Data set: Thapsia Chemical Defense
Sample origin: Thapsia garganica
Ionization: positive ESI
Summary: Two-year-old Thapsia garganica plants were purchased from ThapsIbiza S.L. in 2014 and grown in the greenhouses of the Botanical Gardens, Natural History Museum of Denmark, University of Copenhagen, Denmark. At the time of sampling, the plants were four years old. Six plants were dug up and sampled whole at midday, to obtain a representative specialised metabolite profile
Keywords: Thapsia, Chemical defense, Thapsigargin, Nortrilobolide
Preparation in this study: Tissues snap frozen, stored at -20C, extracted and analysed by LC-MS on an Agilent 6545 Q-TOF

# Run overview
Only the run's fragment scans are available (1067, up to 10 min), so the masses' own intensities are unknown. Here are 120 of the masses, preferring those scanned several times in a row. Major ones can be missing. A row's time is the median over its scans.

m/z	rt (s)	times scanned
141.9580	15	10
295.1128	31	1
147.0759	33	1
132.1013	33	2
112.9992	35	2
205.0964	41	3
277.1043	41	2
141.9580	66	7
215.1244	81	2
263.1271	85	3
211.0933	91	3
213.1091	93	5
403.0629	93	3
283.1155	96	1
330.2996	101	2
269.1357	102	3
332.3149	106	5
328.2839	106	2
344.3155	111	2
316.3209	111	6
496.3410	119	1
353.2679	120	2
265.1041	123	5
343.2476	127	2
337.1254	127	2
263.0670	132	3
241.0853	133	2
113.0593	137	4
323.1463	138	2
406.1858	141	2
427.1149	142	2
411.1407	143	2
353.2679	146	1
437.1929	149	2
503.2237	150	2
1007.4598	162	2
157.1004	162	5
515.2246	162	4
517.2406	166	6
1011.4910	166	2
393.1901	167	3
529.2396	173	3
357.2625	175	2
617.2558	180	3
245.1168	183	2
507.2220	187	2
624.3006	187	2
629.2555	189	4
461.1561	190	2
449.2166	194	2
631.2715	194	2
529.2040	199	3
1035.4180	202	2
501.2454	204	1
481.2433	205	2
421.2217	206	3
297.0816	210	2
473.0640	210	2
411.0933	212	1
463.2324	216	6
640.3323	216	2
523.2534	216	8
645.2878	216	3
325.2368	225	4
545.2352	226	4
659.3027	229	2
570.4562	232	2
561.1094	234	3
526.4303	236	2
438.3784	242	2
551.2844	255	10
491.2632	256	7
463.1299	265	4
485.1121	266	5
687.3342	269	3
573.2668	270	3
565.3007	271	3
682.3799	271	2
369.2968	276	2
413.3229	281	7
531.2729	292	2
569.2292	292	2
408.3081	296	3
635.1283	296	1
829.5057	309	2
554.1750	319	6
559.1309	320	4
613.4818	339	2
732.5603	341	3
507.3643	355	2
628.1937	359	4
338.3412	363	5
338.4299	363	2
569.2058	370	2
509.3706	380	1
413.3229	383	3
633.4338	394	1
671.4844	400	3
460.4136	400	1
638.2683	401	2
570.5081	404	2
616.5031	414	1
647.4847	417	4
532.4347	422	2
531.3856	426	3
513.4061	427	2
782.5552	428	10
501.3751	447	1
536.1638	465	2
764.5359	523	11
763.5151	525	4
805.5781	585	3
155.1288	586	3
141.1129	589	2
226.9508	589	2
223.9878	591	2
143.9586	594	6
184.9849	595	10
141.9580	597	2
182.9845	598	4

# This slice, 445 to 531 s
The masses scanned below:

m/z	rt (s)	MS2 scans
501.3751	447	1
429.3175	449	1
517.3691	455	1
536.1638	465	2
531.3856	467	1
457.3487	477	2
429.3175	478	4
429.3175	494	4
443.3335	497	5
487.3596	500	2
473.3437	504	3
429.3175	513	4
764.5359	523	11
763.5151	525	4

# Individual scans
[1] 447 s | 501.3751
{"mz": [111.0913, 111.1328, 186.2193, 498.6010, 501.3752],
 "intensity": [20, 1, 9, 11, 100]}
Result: Best ion formula, uncertain: C26H54NaO7+. A better scan would help confirm this.

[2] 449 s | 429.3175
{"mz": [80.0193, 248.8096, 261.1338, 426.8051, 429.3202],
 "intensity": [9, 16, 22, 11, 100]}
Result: Best ion formula, uncertain: C22H46NaO6+. A better scan would help confirm this.

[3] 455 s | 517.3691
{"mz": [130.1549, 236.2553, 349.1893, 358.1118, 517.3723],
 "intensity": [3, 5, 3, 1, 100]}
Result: Best ion formula, uncertain: C26H54NaO8+. A better scan would help confirm this.

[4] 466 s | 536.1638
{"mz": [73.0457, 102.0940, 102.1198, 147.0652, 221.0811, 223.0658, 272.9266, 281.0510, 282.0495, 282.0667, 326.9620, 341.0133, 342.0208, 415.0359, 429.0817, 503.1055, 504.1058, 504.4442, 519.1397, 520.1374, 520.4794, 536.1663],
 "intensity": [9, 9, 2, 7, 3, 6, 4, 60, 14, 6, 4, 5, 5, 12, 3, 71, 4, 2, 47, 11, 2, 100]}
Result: Likely siloxane background ion.

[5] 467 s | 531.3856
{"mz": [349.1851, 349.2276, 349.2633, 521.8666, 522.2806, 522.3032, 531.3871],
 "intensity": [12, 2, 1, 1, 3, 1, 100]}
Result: Composition C27H56NaO8+; not identified further. Another ion of the same compound would help confirm this.

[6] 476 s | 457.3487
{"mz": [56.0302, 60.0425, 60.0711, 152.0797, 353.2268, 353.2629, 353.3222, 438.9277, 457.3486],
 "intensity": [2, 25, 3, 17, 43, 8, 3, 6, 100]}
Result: Best ion formula, uncertain: C24H50NaO6+. A better scan would help confirm this.

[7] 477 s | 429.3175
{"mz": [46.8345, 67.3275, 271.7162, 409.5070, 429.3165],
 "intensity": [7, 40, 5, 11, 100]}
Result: Best ion formula, uncertain: C22H46NaO6+. A better scan would help confirm this.

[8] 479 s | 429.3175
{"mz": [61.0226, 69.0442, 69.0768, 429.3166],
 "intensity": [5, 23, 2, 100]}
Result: Best ion formula, uncertain: C22H46NaO6+. A better scan would help confirm this.

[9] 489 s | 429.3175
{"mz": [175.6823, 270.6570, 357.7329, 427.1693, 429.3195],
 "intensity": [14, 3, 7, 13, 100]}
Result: Best ion formula, uncertain: C22H46NaO6+. A better scan would help confirm this.

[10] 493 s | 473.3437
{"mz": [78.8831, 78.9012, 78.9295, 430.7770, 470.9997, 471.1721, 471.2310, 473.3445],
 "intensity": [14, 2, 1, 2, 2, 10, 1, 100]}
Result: Best ion formula, uncertain: C24H50NaO7+. A better scan would help confirm this.

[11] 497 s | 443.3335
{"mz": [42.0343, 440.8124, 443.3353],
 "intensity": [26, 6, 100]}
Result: Best ion formula, uncertain: C23H48NaO6+. A better scan would help confirm this.

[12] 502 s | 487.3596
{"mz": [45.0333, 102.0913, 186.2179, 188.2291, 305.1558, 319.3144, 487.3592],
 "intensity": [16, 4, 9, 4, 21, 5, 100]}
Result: Tentatively CCCCCCCCCCCCCOCCOCCOCCOCCOCCOCCO or a related isomer (C25H52O7, [M+Na]+). A better scan would help confirm this.
Fragment ions: m/z 45.0333 C2H5O+; m/z 305.1558 C12H26NaO7+; m/z 487.3592 precursor

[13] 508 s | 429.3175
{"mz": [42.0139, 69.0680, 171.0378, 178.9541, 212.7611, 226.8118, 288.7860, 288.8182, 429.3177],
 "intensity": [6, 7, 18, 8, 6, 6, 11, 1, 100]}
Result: Best ion formula, uncertain: C22H46NaO6+. A better scan would help confirm this.

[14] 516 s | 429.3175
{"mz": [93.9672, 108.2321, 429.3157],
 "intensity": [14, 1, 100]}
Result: Best ion formula, uncertain: C22H46NaO6+. A better scan would help confirm this.

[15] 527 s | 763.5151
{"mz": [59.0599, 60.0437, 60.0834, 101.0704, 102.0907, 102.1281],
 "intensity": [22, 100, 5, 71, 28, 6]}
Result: Low-mass fragments fit 102.1281 C6H16N+, 101.0704 C4H9N2O+, 60.0437 C2H6NO+, 59.0599 C2H7N2+.

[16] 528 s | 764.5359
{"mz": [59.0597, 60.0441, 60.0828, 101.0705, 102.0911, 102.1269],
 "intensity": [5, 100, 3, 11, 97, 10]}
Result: Low-mass fragments fit 102.1269 C6H16N+, 101.0705 C4H9N2O+, 60.0441 C2H6NO+.

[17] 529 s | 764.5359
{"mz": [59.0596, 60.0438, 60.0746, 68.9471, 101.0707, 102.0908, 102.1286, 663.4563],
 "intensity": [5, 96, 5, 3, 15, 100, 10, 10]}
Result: Low-mass fragments fit 102.1286 C6H16N+, 101.0707 C4H9N2O+, 60.0438 C2H6NO+.

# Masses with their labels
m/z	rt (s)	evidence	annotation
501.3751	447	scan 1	tentatively C26H54NaO7+
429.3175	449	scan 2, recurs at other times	tentatively C22H46NaO6+ (perhaps background, or a peak's tail)
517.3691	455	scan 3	tentatively C26H54NaO8+
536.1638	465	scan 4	probably a siloxane background ion
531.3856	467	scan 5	probably C27H56NaO8+
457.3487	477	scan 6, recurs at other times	tentatively C24H50NaO6+ (perhaps background, or a peak's tail)
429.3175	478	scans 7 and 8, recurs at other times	tentatively C22H46NaO6+ (perhaps background, or a peak's tail)
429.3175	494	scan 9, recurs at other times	tentatively C22H46NaO6+ (perhaps background, or a peak's tail)
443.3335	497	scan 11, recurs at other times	tentatively C23H48NaO6+ (perhaps background, or a peak's tail)
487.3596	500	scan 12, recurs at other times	tentatively CCCCCCCCCCCCCOCCOCCOCCOCCOCCOCCO or an isomer, C25H52O7 [M+Na]+, usually a lab contaminant (perhaps background, or a peak's tail)
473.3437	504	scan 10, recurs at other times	tentatively C24H50NaO7+ (perhaps background, or a peak's tail)
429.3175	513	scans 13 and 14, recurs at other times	tentatively C22H46NaO6+ (perhaps background, or a peak's tail)
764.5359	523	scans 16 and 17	not assigned
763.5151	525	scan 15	not assigned